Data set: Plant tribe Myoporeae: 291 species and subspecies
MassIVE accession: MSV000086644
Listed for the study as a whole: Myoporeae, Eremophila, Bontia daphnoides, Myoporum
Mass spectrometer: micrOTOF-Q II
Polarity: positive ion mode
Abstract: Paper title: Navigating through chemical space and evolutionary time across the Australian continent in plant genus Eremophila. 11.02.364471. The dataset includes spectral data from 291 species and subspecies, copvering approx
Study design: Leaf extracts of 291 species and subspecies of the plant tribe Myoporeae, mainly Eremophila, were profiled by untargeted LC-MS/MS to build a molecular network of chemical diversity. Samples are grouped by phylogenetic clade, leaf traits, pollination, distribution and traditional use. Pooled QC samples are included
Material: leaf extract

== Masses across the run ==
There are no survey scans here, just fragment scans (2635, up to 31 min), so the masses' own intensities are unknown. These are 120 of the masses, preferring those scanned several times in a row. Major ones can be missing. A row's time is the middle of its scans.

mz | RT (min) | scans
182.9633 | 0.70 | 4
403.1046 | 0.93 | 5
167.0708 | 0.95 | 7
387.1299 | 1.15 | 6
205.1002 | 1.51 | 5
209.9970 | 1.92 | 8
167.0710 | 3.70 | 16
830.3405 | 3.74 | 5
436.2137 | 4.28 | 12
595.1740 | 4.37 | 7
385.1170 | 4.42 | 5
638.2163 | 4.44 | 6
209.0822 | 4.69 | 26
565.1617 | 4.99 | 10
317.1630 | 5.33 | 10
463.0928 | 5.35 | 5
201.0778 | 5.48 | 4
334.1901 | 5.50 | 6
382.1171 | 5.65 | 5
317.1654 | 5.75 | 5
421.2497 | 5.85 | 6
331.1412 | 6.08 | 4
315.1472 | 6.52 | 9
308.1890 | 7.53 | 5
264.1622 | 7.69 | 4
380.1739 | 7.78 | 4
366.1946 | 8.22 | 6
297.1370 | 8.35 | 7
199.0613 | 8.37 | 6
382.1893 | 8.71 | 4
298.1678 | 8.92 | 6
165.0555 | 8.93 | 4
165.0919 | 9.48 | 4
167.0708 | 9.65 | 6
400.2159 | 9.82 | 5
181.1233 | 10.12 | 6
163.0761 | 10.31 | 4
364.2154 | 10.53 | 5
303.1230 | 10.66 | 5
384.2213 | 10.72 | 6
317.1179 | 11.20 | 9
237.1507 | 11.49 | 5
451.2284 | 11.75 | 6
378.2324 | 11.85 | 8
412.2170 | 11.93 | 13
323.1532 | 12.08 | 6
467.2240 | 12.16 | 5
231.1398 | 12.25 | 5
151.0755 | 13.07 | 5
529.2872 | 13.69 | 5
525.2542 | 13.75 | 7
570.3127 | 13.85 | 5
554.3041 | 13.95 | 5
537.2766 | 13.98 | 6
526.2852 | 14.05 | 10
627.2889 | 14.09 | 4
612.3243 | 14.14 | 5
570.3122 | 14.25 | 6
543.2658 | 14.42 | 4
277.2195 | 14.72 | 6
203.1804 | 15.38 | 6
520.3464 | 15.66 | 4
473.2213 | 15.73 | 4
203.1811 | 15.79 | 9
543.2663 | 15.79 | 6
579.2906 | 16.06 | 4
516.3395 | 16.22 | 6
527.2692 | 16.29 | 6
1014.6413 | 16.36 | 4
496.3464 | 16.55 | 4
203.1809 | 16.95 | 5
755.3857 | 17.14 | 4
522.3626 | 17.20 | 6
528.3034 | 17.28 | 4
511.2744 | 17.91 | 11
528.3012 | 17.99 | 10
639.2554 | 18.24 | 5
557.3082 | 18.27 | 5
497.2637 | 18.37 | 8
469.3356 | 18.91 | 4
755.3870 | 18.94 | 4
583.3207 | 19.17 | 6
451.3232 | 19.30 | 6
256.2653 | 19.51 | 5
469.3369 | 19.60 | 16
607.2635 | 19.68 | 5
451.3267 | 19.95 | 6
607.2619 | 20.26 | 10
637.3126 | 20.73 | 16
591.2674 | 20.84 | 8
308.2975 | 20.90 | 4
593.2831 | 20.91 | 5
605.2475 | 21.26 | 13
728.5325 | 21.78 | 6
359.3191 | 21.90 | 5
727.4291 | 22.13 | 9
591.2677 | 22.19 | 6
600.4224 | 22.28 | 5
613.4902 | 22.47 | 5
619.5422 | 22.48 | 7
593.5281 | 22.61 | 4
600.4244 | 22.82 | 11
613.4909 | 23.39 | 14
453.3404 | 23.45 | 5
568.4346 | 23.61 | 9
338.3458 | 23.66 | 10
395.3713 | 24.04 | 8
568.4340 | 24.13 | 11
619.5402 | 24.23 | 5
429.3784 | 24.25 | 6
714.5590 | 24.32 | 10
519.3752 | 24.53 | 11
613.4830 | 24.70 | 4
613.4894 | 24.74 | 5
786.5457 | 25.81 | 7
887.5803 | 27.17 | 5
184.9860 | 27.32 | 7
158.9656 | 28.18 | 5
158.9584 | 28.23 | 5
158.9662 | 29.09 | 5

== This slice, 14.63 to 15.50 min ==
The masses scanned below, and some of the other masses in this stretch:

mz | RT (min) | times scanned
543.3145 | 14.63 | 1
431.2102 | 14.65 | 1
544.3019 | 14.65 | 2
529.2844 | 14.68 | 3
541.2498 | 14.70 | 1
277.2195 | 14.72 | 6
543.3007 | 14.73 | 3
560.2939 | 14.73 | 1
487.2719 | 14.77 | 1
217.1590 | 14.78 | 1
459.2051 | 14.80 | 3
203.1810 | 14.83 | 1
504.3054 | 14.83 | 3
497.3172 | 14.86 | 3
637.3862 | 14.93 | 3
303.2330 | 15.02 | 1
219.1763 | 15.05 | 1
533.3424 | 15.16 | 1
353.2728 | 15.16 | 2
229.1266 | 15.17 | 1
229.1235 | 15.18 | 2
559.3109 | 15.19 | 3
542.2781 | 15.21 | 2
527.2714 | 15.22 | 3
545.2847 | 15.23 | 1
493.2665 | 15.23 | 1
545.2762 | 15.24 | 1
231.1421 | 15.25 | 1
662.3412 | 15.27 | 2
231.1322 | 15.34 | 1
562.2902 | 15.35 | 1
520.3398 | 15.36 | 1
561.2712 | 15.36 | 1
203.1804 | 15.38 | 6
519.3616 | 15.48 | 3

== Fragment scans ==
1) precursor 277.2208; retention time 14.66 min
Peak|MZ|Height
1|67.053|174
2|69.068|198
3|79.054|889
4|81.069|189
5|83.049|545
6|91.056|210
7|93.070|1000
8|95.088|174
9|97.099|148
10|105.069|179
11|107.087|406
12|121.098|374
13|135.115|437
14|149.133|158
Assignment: Tentative composition C18H29O2+.
Peak formulas, by exact mass: 149.133 = C11H17+; 107.087 = C8H11+; 105.069 = C8H9+; 93.070 = C7H9+; 83.049 = C5H7O+; 81.069 = C6H9+; 79.054 = C6H7+; 67.053 = C5H7+

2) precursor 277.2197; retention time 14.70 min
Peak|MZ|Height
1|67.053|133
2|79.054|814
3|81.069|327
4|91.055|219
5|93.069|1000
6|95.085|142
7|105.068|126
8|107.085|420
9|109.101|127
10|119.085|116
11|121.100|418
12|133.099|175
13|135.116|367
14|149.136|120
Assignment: Tentative composition C18H29O2+.
Peak formulas, by exact mass: 135.116 = C10H15+; 121.100 = C9H13+; 119.085 = C9H11+; 109.101 = C8H13+; 107.085 = C8H11+; 105.068 = C8H9+; 95.085 = C7H11+; 93.069 = C7H9+; 91.055 = C7H7+; 81.069 = C6H9+; 79.054 = C6H7+; 67.053 = C5H7+

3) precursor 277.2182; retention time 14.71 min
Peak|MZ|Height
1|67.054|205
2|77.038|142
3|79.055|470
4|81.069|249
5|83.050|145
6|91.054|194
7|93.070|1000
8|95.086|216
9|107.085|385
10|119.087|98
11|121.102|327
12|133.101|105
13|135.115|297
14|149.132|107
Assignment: Tentative composition C18H29O2+.
Peak formulas, by exact mass: 149.132 = C11H17+; 135.115 = C10H15+; 133.101 = C10H13+; 121.102 = C9H13+; 119.087 = C9H11+; 107.085 = C8H11+; 95.086 = C7H11+; 93.070 = C7H9+; 91.054 = C7H7+; 83.050 = C5H7O+; 81.069 = C6H9+; 79.055 = C6H7+; 77.038 = C6H5+; 67.054 = C5H7+

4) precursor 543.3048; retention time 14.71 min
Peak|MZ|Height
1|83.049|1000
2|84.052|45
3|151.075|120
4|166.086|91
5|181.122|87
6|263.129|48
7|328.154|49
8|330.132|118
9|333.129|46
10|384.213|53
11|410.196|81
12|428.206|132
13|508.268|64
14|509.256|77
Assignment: Ranked ion formulas (unconfirmed): C25H43N4O9+, score 0.30; C26H47N4O4S2+, score 0.08. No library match.

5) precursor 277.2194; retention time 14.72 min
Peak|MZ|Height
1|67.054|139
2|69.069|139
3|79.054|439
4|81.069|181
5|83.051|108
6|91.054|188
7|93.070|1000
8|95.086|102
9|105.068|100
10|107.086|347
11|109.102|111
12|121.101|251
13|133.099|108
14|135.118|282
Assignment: Probably FA 18:3;O, C18H30O3, as [M+H-H2O]+.
Peak formulas, by exact mass: 135.118 = C10H15+; 121.101 = C9H13+; 109.102 = C8H13+; 107.086 = C8H11+; 105.068 = C8H9+; 95.086 = C7H11+; 93.070 = C7H9+; 91.054 = C7H7+; 81.069 = C6H9+; 79.054 = C6H7+; 69.069 = C5H9+; 67.054 = C5H7+

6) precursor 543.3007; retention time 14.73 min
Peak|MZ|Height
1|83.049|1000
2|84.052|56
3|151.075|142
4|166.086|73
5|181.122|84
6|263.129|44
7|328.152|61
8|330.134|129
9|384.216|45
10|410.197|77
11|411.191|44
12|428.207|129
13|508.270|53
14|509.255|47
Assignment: Ranked ion formulas (unconfirmed): C32H39N4O4+, score 0.19. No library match.

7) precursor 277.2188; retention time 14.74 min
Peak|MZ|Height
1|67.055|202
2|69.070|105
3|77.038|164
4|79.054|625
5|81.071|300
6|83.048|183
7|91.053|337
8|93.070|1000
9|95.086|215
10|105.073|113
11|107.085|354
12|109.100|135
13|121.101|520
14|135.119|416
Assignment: Tentative composition C18H29O2+.
Peak formulas, by exact mass: 121.101 = C9H13+; 109.100 = C8H13+; 107.085 = C8H11+; 95.086 = C7H11+; 93.070 = C7H9+; 91.053 = C7H7+; 83.048 = C5H7O+; 81.071 = C6H9+; 79.054 = C6H7+; 77.038 = C6H5+; 69.070 = C5H9+; 67.055 = C5H7+

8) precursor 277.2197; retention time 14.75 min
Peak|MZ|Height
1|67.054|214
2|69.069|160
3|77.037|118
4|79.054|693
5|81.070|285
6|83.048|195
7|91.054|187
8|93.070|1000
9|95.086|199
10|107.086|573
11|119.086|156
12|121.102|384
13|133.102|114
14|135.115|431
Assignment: The ion is C18H29O2+. Class: Fatty Acyls.
Peak formulas, by exact mass: 135.115 = C10H15+; 133.102 = C10H13+; 121.102 = C9H13+; 119.086 = C9H11+; 107.086 = C8H11+; 95.086 = C7H11+; 93.070 = C7H9+; 91.054 = C7H7+; 83.048 = C5H7O+; 81.070 = C6H9+; 79.054 = C6H7+; 77.037 = C6H5+; 69.069 = C5H9+; 67.054 = C5H7+

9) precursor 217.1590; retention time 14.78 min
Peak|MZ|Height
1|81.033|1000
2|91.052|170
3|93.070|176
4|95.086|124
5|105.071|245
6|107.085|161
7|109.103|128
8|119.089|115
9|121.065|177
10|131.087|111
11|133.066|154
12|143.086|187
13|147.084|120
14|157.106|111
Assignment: The ion is C15H21O+.
Peak formulas, by exact mass: 143.086 = C11H11+ loss of C4H10O; 133.066 = C9H9O+ loss of C6H12; 121.065 = C8H9O+ loss of C7H12; 107.085 = C8H11+; 105.071 = C8H9+; 95.086 = C7H11+; 93.070 = C7H9+; 91.052 = C7H7+; 81.033 = C5H5O+

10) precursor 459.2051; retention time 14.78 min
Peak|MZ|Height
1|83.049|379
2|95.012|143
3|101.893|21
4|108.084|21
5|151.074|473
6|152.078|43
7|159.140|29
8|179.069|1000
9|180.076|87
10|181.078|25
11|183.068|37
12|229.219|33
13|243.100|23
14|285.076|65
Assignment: Ranked ion formulas (unconfirmed): C26H27N4O4+, score 0.08. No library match.

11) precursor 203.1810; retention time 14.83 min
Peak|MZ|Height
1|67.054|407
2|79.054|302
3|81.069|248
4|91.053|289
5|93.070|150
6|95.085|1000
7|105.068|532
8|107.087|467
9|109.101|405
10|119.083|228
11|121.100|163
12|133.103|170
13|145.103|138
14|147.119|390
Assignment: The ion is C15H23+.
Peak formulas, by exact mass: 121.100 = C9H13+ loss of C6H10; 109.101 = C8H13+ loss of C7H10; 107.087 = C8H11+ loss of C7H12; 105.068 = C8H9+ loss of C7H14; 95.085 = C7H11+; 93.070 = C7H9+; 91.053 = C7H7+; 81.069 = C6H9+; 79.054 = C6H7+; 67.054 = C5H7+

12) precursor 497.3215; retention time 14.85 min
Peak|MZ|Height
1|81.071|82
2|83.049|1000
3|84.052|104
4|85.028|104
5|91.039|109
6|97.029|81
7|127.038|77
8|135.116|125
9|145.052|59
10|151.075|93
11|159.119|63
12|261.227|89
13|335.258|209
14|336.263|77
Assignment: Low-mass fragments fit 81.071 C6H9+. No confident formula. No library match.

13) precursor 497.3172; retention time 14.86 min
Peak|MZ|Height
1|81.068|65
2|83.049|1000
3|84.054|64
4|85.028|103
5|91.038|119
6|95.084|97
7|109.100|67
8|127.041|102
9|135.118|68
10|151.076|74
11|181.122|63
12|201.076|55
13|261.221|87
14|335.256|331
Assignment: Low-mass fragments fit 91.038 C3H7O3+. Ranked ion formulas (unconfirmed): C26H46N2O5P+, score 0.20. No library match.

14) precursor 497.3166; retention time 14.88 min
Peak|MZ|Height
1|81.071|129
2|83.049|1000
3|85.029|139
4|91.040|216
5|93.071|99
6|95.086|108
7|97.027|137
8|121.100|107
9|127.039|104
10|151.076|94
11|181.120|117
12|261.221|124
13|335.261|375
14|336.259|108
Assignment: Precursor loses C6H10O5 to 335.261. Low-mass fragments fit 95.086 C7H11+, 93.071 C7H9+, 85.029 C4H5O2+, 81.071 C6H9+. Ranked ion formulas (unconfirmed): C26H46N2O5P+, score 0.21. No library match.

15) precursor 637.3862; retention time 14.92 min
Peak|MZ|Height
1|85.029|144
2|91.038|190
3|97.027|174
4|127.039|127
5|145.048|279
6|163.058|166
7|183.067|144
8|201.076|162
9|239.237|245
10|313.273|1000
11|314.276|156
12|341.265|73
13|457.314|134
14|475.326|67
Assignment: Tentative composition C31H57O13+.
Peak formulas, by exact mass: 475.326 = C25H47O8+; 457.314 = C25H45O7+; 341.265 = C20H37O4+; 313.273 = C19H37O3+; 239.237 = C16H31O+; 201.076 = C9H13O5+; 145.048 = C6H9O4+; 127.039 = C6H7O3+; 97.027 = C5H5O2+; 91.038 = C3H7O3+; 85.029 = C4H5O2+

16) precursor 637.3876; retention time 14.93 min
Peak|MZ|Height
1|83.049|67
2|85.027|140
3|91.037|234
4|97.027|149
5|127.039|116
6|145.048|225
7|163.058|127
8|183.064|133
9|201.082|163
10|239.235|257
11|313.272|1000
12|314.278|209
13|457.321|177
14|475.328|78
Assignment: Tentative composition C31H57O13+.
Peak formulas, by exact mass: 475.328 = C25H47O8+; 313.272 = C19H37O3+; 239.235 = C16H31O+; 183.064 = C9H11O4+; 145.048 = C6H9O4+; 127.039 = C6H7O3+; 97.027 = C5H5O2+; 91.037 = C3H7O3+; 85.027 = C4H5O2+; 83.049 = C5H7O+

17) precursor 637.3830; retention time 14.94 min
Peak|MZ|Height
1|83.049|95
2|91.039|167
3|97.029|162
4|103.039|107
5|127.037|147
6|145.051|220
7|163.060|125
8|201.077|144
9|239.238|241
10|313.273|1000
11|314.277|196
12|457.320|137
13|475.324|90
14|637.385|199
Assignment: Tentative composition C31H57O13+.
Peak formulas, by exact mass: 637.385 = precursor; 475.324 = C25H47O8+; 313.273 = C19H37O3+; 239.238 = C16H31O+; 201.077 = C9H13O5+; 163.060 = C6H11O5+; 145.051 = C6H9O4+; 127.037 = C6H7O3+; 103.039 = C4H7O3+; 97.029 = C5H5O2+; 91.039 = C3H7O3+; 83.049 = C5H7O+

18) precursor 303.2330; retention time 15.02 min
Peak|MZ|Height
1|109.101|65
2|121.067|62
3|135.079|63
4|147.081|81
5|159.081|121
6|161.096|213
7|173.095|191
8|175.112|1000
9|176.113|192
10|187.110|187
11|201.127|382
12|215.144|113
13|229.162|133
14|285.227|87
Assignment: The ion is C20H31O2+.
Structure candidates for C20H30O2 [M+H]+, most likely first: CC(C)=CCCC(C)C1CCC(CO)c2c(O)cc(C)cc21, p=0.07; C=C(C)C(O)CCC(C)C1CCC(C)c2cc(O)c(C)cc21, p=0.05; CC(C)=CCCC(C)C1c2cc(C)cc(O)c2C(C)CC1O, p=0.04; Cc1cc(O)c2c(c1)C(C(C)CCC1OC1(C)C)CCC2C, p=0.03; other, p=0.81
Peak formulas, by exact mass: 215.144 = C15H19O+ loss of C5H12O; 201.127 = C14H17O+; 187.110 = C13H15O+; 175.112 = C12H15O+; 173.095 = C12H13O+; 161.096 = C11H13O+; 159.081 = C11H11O+; 147.081 = C10H11O+; 135.079 = C9H11O+; 109.101 = C8H13+

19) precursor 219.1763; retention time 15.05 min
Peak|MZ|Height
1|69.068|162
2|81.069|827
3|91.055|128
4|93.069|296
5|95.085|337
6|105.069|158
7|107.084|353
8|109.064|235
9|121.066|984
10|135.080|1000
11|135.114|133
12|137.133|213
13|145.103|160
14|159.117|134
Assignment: The ion is C15H23O+.
Peak formulas, by exact mass: 159.117 = C12H15+ loss of C3H8O; 137.133 = C10H17+ loss of C5H6O; 135.080 = C9H11O+ loss of C6H12; 121.066 = C8H9O+ loss of C7H14; 109.064 = C7H9O+; 105.069 = C8H9+; 95.085 = C7H11+; 93.069 = C7H9+; 91.055 = C7H7+; 81.069 = C6H9+; 69.068 = C5H9+

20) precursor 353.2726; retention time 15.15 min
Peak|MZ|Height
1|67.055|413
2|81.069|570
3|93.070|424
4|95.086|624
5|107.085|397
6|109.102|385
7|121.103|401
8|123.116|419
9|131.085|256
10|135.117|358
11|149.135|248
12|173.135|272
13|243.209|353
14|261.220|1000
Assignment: [M+H]+ of MG 18:3, C21H36O4.
Peak formulas, by exact mass: 261.220 = C18H29O+ loss of C3H8O3; 243.209 = C18H27+; 135.117 = C10H15+; 131.085 = C10H11+; 123.116 = C9H15+; 109.102 = C8H13+; 107.085 = C8H11+; 95.086 = C7H11+; 93.070 = C7H9+; 81.069 = C6H9+; 67.055 = C5H7+

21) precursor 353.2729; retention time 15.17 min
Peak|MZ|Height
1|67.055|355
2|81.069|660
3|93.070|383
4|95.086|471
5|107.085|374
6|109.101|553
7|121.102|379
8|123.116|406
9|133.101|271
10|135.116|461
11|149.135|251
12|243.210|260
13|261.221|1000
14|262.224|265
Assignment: Likely formula C21H36O4 ([M+H]+, ion C21H37O4+).
Peak formulas, by exact mass: 261.221 = C18H29O+ loss of C3H8O3; 243.210 = C18H27+; 135.116 = C10H15+; 133.101 = C10H13+; 123.116 = C9H15+; 121.102 = C9H13+; 109.101 = C8H13+; 107.085 = C8H11+; 95.086 = C7H11+; 93.070 = C7H9+; 81.069 = C6H9+; 67.055 = C5H7+

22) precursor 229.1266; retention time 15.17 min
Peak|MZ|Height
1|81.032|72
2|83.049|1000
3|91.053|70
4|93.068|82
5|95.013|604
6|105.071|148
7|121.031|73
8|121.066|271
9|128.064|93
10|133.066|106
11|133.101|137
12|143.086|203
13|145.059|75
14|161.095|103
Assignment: Ranked ion formulas (unconfirmed): C12H21O2S+, score 0.75. Under C12H21O2S+: peaks explained: 161.095 C11H13O+, 143.086 C11H11+, 133.101 C10H13+, 133.066 C9H9O+, 121.066 C8H9O+, 121.031 C4H9O2S+, 105.071 C8H9+, 95.013 C5H3O2+, 91.053 C7H7+, 83.049 C5H7O+, 81.032 C5H5O+. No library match.

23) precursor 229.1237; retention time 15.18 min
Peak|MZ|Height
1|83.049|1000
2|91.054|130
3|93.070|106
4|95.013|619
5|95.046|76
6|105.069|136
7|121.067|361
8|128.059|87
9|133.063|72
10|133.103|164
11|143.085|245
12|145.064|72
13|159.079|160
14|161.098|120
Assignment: The ion is C15H17O2+.
Peak formulas, by exact mass: 159.079 = C11H11O+ loss of C4H6O; 145.064 = C10H9O+ loss of C5H8O; 143.085 = C11H11+ loss of C4H6O2; 105.069 = C8H9+; 95.013 = C5H3O2+; 93.070 = C7H9+; 91.054 = C7H7+; 83.049 = C5H7O+

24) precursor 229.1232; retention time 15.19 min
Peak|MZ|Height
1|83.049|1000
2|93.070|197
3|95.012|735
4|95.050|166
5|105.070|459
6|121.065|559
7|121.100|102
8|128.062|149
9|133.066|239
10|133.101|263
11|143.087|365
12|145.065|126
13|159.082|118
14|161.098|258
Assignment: The ion is C15H17O2+.
Peak formulas, by exact mass: 145.065 = C10H9O+ loss of C5H8O; 143.087 = C11H11+ loss of C4H6O2; 133.101 = C10H13+ loss of C5H4O2; 133.066 = C9H9O+ loss of C6H8O; 121.100 = C9H13+; 121.065 = C8H9O+; 105.070 = C8H9+; 95.050 = C6H7O+; 95.012 = C5H3O2+; 93.070 = C7H9+; 83.049 = C5H7O+

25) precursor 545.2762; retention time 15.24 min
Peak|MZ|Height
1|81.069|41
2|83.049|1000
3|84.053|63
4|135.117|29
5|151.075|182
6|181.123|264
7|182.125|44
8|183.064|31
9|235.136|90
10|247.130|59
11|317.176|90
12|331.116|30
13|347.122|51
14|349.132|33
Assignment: Tentative composition C30H41O9+.
Peak formulas, by exact mass: 317.176 = C19H25O4+; 181.123 = C11H17O2+; 151.075 = C9H11O2+; 83.049 = C5H7O+; 81.069 = C6H9+

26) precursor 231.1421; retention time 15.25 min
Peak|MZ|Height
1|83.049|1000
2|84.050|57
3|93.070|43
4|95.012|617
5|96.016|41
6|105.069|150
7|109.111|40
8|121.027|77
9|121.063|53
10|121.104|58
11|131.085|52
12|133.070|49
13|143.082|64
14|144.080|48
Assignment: Ranked ion formulas (unconfirmed): C12H23O2S+, score 0.44. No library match.

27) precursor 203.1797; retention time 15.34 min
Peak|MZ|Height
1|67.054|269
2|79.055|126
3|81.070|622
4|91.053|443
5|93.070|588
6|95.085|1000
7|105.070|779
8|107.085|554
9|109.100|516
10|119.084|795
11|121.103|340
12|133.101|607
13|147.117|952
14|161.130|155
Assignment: The ion is C15H23+.
Peak formulas, by exact mass: 147.117 = C11H15+ loss of C4H8; 133.101 = C10H13+ loss of C5H10; 119.084 = C9H11+ loss of C6H12; 109.100 = C8H13+ loss of C7H10; 107.085 = C8H11+ loss of C7H12; 105.070 = C8H9+ loss of C7H14; 95.085 = C7H11+; 93.070 = C7H9+; 91.053 = C7H7+; 81.070 = C6H9+; 79.055 = C6H7+; 67.054 = C5H7+

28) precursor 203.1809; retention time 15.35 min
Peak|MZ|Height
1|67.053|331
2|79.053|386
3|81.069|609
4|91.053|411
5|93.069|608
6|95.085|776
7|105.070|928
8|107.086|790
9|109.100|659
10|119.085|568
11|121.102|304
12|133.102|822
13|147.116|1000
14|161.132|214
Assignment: The ion is C15H23+.
Peak formulas, by exact mass: 161.132 = C12H17+ loss of C3H6; 147.116 = C11H15+ loss of C4H8; 133.102 = C10H13+ loss of C5H10; 121.102 = C9H13+ loss of C6H10; 119.085 = C9H11+ loss of C6H12; 109.100 = C8H13+ loss of C7H10; 107.086 = C8H11+ loss of C7H12; 105.070 = C8H9+ loss of C7H14; 95.085 = C7H11+; 93.069 = C7H9+; 91.053 = C7H7+; 81.069 = C6H9+; 79.053 = C6H7+; 67.053 = C5H7+

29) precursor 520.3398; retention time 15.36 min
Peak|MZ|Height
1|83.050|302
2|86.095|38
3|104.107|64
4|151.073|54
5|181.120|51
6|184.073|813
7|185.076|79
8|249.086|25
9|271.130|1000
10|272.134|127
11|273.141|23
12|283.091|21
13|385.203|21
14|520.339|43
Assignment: Fragments are those of a lysophosphatidylcholine. Mass fits LPC 18:2, C26H50NO7P, as [M+H]+. The chain is known only by its carbons and double bonds.
Peak formulas, by exact mass: 520.339 = precursor; 184.073 = C5H15NO4P+; 104.107 = C5H14NO+; 83.050 = C5H7O+

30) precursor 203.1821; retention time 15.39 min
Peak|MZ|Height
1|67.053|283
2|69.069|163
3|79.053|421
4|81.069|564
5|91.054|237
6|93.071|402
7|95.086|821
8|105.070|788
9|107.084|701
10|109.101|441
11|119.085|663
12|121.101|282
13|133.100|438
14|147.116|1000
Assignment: The ion is C15H23+.
Peak formulas, by exact mass: 147.116 = C11H15+ loss of C4H8; 133.100 = C10H13+ loss of C5H10; 121.101 = C9H13+ loss of C6H10; 119.085 = C9H11+ loss of C6H12; 109.101 = C8H13+ loss of C7H10; 107.084 = C8H11+ loss of C7H12; 105.070 = C8H9+ loss of C7H14; 95.086 = C7H11+; 93.071 = C7H9+; 91.054 = C7H7+; 81.069 = C6H9+; 79.053 = C6H7+; 69.069 = C5H9+; 67.053 = C5H7+

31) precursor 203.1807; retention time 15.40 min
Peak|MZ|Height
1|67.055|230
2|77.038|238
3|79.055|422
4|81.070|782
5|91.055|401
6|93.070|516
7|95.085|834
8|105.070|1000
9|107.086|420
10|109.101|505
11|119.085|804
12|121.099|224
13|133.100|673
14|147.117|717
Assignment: The ion is C15H23+.
Peak formulas, by exact mass: 147.117 = C11H15+ loss of C4H8; 133.100 = C10H13+ loss of C5H10; 119.085 = C9H11+ loss of C6H12; 109.101 = C8H13+ loss of C7H10; 107.086 = C8H11+ loss of C7H12; 105.070 = C8H9+ loss of C7H14; 95.085 = C7H11+; 93.070 = C7H9+; 91.055 = C7H7+; 81.070 = C6H9+; 79.055 = C6H7+; 77.038 = C6H5+; 67.055 = C5H7+

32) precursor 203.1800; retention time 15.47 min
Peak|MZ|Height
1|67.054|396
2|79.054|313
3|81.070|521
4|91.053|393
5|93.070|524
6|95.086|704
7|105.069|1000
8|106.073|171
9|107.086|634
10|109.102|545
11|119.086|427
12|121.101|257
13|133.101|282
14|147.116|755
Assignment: The ion is C15H23+.
Peak formulas, by exact mass: 147.116 = C11H15+ loss of C4H8; 133.101 = C10H13+ loss of C5H10; 121.101 = C9H13+ loss of C6H10; 119.086 = C9H11+ loss of C6H12; 109.102 = C8H13+ loss of C7H10; 107.086 = C8H11+ loss of C7H12; 105.069 = C8H9+ loss of C7H14; 95.086 = C7H11+; 93.070 = C7H9+; 91.053 = C7H7+; 81.070 = C6H9+; 79.054 = C6H7+; 67.054 = C5H7+

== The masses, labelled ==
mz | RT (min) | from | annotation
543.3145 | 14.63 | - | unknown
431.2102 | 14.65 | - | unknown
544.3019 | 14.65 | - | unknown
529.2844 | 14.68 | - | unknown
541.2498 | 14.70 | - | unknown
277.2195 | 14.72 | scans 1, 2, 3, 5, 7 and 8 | likely FA 18:3;O, C18H30O3 [M+H-H2O]+
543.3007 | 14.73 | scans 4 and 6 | unknown
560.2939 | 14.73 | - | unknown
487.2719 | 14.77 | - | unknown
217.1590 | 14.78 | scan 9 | C15H21O+
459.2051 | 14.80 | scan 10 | unknown
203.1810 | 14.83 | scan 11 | C15H23+
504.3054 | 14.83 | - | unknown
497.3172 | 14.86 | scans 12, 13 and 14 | unknown
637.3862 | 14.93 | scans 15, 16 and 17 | tentatively C31H57O13+
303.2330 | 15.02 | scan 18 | C20H31O2+
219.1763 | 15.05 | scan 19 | C15H23O+
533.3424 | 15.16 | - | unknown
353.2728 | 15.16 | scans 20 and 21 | MG 18:3, C21H36O4 [M+H]+
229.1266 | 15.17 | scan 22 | unknown
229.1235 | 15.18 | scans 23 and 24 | C15H17O2+
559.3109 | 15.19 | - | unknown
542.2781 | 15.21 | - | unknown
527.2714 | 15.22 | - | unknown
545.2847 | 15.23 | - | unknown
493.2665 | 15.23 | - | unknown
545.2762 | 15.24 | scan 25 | tentatively C30H41O9+
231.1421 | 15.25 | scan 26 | unknown
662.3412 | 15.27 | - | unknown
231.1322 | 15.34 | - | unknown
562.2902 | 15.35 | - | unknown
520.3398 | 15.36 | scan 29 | LPC 18:2, C26H50NO7P [M+H]+
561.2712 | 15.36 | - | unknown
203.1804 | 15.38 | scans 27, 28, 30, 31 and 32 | C15H23+
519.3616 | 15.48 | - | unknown